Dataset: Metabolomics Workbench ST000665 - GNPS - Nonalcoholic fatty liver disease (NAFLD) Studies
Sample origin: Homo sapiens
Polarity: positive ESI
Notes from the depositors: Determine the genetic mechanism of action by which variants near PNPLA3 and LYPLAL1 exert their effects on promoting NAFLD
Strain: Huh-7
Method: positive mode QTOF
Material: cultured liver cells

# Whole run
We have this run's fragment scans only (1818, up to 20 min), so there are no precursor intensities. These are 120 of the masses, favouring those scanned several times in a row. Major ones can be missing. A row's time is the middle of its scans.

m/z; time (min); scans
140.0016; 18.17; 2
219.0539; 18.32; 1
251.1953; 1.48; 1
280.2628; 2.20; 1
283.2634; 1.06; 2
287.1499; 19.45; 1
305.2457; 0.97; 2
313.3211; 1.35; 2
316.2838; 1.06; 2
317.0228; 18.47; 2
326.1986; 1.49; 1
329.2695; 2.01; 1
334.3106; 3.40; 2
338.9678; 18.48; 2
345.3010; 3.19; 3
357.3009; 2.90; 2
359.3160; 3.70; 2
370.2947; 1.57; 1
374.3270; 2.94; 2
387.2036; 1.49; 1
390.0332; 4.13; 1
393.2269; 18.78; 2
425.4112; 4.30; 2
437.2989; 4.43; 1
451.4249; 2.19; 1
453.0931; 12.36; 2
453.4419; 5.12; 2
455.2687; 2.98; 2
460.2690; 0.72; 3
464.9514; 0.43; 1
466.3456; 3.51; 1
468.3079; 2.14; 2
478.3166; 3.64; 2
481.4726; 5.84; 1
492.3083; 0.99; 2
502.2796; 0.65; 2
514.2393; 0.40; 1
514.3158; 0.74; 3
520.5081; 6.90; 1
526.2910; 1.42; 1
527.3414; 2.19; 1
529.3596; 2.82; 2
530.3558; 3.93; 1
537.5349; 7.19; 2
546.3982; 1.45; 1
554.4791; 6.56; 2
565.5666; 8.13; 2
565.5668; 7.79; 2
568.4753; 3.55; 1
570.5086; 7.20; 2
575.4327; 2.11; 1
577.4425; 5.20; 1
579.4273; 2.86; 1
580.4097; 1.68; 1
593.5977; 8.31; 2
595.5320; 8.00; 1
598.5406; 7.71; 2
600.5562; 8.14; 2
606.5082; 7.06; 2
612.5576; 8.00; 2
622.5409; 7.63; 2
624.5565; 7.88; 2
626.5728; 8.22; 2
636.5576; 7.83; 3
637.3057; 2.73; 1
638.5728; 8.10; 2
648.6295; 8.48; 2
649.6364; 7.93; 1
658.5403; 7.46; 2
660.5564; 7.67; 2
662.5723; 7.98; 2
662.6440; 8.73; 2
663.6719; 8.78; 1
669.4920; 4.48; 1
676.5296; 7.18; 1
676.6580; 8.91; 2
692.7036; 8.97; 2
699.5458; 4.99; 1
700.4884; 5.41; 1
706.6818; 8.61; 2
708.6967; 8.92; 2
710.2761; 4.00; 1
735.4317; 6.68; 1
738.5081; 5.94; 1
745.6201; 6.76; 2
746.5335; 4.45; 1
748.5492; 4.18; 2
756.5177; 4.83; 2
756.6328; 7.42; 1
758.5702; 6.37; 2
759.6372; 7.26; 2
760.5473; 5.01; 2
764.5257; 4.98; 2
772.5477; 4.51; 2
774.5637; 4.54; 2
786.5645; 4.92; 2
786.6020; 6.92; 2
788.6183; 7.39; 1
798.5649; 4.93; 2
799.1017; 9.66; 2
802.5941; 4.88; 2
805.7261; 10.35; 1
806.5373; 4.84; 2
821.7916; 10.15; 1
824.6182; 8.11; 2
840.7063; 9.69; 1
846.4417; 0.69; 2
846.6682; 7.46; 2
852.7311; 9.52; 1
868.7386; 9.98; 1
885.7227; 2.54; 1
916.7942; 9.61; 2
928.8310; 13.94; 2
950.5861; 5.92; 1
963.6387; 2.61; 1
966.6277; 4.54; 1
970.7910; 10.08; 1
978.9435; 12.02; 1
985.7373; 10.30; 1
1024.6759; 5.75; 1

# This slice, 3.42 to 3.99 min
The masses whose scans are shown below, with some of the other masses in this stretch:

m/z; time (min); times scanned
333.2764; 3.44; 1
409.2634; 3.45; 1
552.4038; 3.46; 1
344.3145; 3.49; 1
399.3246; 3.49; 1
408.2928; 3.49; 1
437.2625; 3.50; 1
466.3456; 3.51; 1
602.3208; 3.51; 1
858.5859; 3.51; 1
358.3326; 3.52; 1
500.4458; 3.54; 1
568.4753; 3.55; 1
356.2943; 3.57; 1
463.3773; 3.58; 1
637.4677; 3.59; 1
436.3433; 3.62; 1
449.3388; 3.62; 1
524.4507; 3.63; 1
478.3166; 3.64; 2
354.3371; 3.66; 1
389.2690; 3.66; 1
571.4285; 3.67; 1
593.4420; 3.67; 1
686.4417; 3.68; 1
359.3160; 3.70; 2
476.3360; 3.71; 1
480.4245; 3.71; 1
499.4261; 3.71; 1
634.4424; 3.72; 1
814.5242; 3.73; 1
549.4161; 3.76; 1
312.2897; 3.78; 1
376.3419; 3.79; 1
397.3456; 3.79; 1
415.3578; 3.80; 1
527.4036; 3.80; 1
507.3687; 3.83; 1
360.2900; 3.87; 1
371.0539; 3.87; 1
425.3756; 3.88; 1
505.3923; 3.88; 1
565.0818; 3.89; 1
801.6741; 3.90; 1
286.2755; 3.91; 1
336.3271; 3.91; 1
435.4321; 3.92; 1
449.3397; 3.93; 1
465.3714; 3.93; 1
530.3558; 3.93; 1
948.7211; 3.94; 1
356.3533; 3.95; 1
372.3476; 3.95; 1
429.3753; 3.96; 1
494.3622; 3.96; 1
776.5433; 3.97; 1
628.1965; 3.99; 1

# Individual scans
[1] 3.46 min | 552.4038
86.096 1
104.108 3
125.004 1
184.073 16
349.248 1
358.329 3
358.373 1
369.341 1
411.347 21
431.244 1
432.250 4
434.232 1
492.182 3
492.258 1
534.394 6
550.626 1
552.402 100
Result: LPC 20:0, C28H58NO7P, [M+H]+; lysophosphatidylcholine by its class-specific fragments. The spectrum gives chain length, not branching or attachment site.
Peak formulas, by exact mass: 104.108 = C5H14NO+; 184.073 = C5H15NO4P+; 411.347 = C25H47O4+; 534.394 = C28H57NO6P+ (H2O lost); 552.402 = C28H59NO7P+ precursor

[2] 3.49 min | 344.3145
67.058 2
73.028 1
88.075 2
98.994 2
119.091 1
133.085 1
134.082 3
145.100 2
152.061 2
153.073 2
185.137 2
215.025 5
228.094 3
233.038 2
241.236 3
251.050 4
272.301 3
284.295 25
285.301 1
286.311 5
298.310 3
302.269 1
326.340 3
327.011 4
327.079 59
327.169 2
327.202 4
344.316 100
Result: Mass differences fit C2H4O2 to 284.295. Small ions: 134.082 C5H12NO3+.

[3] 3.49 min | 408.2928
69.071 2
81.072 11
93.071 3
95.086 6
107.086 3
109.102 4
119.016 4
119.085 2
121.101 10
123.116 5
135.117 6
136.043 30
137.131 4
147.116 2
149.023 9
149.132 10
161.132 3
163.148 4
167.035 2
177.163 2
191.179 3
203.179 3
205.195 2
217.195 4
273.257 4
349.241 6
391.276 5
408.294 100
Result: C24H42NO2S+; most likely C24H41NO2S as [M+H]+. No structure assigned. Likely class: Prenol lipids.
Possible structures for C24H41NO2S [M+H]+ (probability): COC(=O)C(N)CSCC=C(C)CCC=C(C)CCC=C(C)CCC=C(C)C: 0.33; COC(=O)C(CS)NCC=C(C)CCC=C(C)CCC=C(C)CCC=C(C)C: 0.05; COC(=O)C(N)CSC(C=C(C)CCC=C(C)C)CC=C(C)CCC=C(C)C: 0.03; something else: 0.59
Peak formulas, by exact mass: 93.071 = C7H9+; 95.086 = C7H11+; 107.086 = C8H11+; 109.102 = C8H13+; 119.016 = C4H7O2S+; 119.085 = C9H11+; 121.101 = C9H13+; 123.116 = C9H15+; 135.117 = C10H15+; 136.043 = C4H10NO2S+; 149.132 = C11H17+; 161.132 = C12H17+; 163.148 = C12H19+; 191.179 = C14H23+; 203.179 = C15H23+; 205.195 = C15H25+; 217.195 = C16H25+; 273.257 = C20H33+; 408.294 = C24H42NO2S+ precursor

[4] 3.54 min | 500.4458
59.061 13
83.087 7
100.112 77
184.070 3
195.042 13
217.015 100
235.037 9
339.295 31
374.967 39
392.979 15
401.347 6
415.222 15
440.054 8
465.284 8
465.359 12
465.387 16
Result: Small ions: 100.112 C6H14N+, 83.087 C6H11+, 59.061 C2H7N2+.

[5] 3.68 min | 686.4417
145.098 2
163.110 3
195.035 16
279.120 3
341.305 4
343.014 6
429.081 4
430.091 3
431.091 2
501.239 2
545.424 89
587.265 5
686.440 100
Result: Mass differences fit C2H8NO4P to 545.424. Formula candidates: C35H64N3O8S+, score 0.22.

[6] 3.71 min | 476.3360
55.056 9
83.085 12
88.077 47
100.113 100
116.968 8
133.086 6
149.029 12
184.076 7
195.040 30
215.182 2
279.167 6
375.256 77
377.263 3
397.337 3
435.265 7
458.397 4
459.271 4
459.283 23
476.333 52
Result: Small ions: 100.113 C6H14N+, 88.077 C4H10NO+, 83.085 C6H11+, 55.056 C4H7+. Formula candidates: C28H46NO5+, score 0.46.

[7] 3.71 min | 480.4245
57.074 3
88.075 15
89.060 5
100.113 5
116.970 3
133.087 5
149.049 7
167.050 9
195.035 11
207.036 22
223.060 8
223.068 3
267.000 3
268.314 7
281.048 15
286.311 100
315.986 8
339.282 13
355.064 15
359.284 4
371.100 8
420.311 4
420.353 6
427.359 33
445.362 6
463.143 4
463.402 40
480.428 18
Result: Small ions: 100.113 C6H14N+, 88.075 C4H10NO+.

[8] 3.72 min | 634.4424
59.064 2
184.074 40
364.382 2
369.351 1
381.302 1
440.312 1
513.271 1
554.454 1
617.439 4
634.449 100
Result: PC 25:1, C33H64NO8P, [M+H]+; phosphatidylcholine by its class-specific fragments. Sum composition; the individual chains are not resolved.
Peak formulas, by exact mass: 184.074 = C5H15NO4P+; 634.449 = C33H65NO8P+ precursor

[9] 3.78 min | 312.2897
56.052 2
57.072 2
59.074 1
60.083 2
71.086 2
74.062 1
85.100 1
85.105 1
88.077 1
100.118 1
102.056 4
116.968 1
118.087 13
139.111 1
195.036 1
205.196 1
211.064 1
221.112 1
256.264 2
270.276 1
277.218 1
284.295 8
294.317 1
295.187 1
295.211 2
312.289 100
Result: The ion is C19H38NO2+.
Peak formulas, by exact mass: 71.086 = C5H11+; 88.077 = C4H10NO+; 118.087 = C5H12NO2+; 139.111 = C9H15O+; 256.264 = C16H34NO+ (C3H4O lost); 284.295 = C18H38NO+ (CO lost); 312.289 = C19H38NO2+ precursor

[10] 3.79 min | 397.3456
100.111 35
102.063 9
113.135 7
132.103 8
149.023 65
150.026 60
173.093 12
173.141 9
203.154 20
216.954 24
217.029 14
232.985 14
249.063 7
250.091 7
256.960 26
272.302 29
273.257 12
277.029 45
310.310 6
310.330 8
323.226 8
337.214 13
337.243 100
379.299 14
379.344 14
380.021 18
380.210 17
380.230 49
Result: Ion formula probably C28H45O+. Another ion of the same compound would help confirm this.

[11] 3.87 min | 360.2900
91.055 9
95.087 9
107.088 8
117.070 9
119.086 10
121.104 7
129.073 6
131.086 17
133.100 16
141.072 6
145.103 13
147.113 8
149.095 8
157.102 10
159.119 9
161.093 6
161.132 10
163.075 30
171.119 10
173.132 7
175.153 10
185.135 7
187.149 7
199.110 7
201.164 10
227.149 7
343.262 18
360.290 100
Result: Ion formula probably C23H38NO2+. A better scan would help confirm this.

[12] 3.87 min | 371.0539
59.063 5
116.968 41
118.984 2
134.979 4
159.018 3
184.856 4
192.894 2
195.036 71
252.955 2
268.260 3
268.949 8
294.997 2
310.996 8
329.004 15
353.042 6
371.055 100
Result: Likely metal adduct ion.

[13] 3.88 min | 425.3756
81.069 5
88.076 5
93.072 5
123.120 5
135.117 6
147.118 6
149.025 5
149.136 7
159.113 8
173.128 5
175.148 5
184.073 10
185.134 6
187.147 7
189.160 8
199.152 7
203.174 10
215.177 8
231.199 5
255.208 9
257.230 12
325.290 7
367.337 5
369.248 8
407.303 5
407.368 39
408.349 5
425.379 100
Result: Ion formula probably C30H49O+. A better scan would help confirm this.

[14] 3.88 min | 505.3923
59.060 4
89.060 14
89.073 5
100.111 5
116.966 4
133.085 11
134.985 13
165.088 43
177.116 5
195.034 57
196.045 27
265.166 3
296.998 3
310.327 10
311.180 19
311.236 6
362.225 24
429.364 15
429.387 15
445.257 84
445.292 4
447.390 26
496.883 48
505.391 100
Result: Small ions: 89.060 C4H9O2+, 59.060 C2H7N2+. Commonly read as 89.060 (polyethylene glycol unit), though other structures fit.

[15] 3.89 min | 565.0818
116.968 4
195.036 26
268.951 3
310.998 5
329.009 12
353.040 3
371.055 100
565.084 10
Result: Formula candidates: C27H22N2O8PS+, score 0.09.

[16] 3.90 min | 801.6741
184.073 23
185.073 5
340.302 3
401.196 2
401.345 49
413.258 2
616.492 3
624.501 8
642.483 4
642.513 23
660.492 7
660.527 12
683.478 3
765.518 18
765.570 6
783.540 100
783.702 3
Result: Ion formula probably C54H89O4+. Another ion of the same compound would help confirm this.

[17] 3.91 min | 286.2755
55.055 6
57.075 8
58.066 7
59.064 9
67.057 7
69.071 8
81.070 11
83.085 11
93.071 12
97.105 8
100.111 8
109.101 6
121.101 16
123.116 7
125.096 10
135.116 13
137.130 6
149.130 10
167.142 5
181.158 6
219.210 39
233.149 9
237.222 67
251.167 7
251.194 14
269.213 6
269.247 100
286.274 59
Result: Ion formula probably C17H36NO2+.
Peak formulas, by exact mass: 55.055 = C4H7+; 69.071 = C5H9+; 81.070 = C6H9+; 83.085 = C6H11+; 93.071 = C7H9+; 109.101 = C8H13+; 121.101 = C9H13+; 125.096 = C8H13O+; 135.116 = C10H15+; 219.210 = C16H27+; 237.222 = C16H29O+; 269.247 = C17H33O2+ (NH3 lost); 286.274 = C17H36NO2+ precursor

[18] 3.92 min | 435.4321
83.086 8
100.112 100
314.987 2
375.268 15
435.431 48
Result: C28H55N2O+; most likely C28H54N2O as [M+H]+. No structure assigned.
Peak formulas, by exact mass: 83.086 = C6H11+; 100.112 = C6H14N+; 435.431 = C28H55N2O+ precursor

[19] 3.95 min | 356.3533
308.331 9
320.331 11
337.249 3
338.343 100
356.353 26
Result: A weak lead: SPB 22:1;O2, C22H45NO2, [M+H]+.
Peak formulas, by exact mass: 308.331 = C21H42N+ (CH4O2 lost); 320.331 = C22H42N+ (2 H2O lost); 338.343 = C22H44NO+ (H2O lost); 356.353 = C22H46NO2+ precursor

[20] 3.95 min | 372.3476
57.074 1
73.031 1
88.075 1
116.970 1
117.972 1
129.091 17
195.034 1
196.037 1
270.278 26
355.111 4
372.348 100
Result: Ion formula probably C22H46NO3+.
Peak formulas, by exact mass: 129.091 = C7H13O2+; 270.278 = C17H36NO+; 372.348 = C22H46NO3+ precursor

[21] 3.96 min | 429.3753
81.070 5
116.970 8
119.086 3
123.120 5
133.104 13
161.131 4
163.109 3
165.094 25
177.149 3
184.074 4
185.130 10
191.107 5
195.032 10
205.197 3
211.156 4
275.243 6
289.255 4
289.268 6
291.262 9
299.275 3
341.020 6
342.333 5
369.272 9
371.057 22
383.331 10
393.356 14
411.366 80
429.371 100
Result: Mass differences fit H2O to 411.366, 2 H2O to 393.356. Small ions: 81.070 C6H9+. Formula candidates: C26H53O2S+, score 0.12.

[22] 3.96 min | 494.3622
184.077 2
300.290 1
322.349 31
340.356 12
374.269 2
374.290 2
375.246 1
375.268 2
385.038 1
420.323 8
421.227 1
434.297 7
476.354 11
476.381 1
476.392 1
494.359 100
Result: Likely the lipid LPE O-20:1 (C25H52NO6P, [M+H]+).
Peak formulas, by exact mass: 322.349 = C22H44N+; 375.268 = C20H40O4P+; 420.323 = C22H47NO4P+ (C3H6O2 lost); 476.354 = C25H51NO5P+ (H2O lost); 494.359 = C25H53NO6P+ precursor

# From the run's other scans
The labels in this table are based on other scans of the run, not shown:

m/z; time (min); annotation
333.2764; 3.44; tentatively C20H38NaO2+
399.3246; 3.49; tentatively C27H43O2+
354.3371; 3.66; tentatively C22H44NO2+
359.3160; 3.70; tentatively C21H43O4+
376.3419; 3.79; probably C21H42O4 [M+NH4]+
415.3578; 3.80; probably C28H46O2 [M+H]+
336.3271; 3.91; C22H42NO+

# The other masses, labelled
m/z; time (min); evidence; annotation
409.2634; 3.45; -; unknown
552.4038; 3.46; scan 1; LPC 20:0, C28H58NO7P [M+H]+
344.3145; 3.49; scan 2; unknown
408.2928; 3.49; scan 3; probably C24H41NO2S [M+H]+
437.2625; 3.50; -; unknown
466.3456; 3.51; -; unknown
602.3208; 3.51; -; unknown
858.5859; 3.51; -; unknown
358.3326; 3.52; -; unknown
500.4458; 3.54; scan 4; unknown
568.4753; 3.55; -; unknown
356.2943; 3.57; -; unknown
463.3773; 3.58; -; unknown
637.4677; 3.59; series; probably a PEG-type polymer or detergent, one of a series with steps of C2H4O
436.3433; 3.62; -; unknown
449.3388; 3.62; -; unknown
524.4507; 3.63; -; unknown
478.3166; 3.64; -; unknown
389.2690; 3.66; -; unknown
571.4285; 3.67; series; probably a PEG-type polymer or detergent, one of a series with steps of C2H4O
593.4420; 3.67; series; probably a PEG-type polymer or detergent, one of a series with steps of C2H4O
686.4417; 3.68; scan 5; unknown
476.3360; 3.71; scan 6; unknown
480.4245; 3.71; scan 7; unknown
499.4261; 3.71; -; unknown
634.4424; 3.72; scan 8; PC 25:1, C33H64NO8P [M+H]+
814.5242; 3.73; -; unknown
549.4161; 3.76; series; probably a PEG-type polymer or detergent, one of a series with steps of C2H4O
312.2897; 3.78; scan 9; C19H38NO2+
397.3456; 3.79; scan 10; tentatively C28H45O+
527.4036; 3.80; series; probably a PEG-type polymer or detergent, one of a series with steps of C2H4O
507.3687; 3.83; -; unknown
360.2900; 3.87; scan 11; tentatively C23H38NO2+
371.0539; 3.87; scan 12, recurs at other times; probably a metal adduct ion (perhaps background, or a peak's tail)
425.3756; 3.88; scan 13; tentatively C30H49O+
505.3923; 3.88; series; probably a PEG-type polymer or detergent, one of a series with steps of C2H4O
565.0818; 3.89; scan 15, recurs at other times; unknown (perhaps background, or a peak's tail)
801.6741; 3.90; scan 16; tentatively C54H89O4+
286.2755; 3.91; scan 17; tentatively C17H36NO2+
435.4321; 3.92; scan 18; probably C28H54N2O [M+H]+
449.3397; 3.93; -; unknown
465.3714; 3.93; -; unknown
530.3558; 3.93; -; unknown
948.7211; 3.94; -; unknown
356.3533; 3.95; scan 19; tentatively SPB 22:1;O2, C22H45NO2 [M+H]+
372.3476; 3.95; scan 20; tentatively C22H46NO3+
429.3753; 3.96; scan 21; unknown
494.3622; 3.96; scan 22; likely LPE O-20:1, C25H52NO6P [M+H]+
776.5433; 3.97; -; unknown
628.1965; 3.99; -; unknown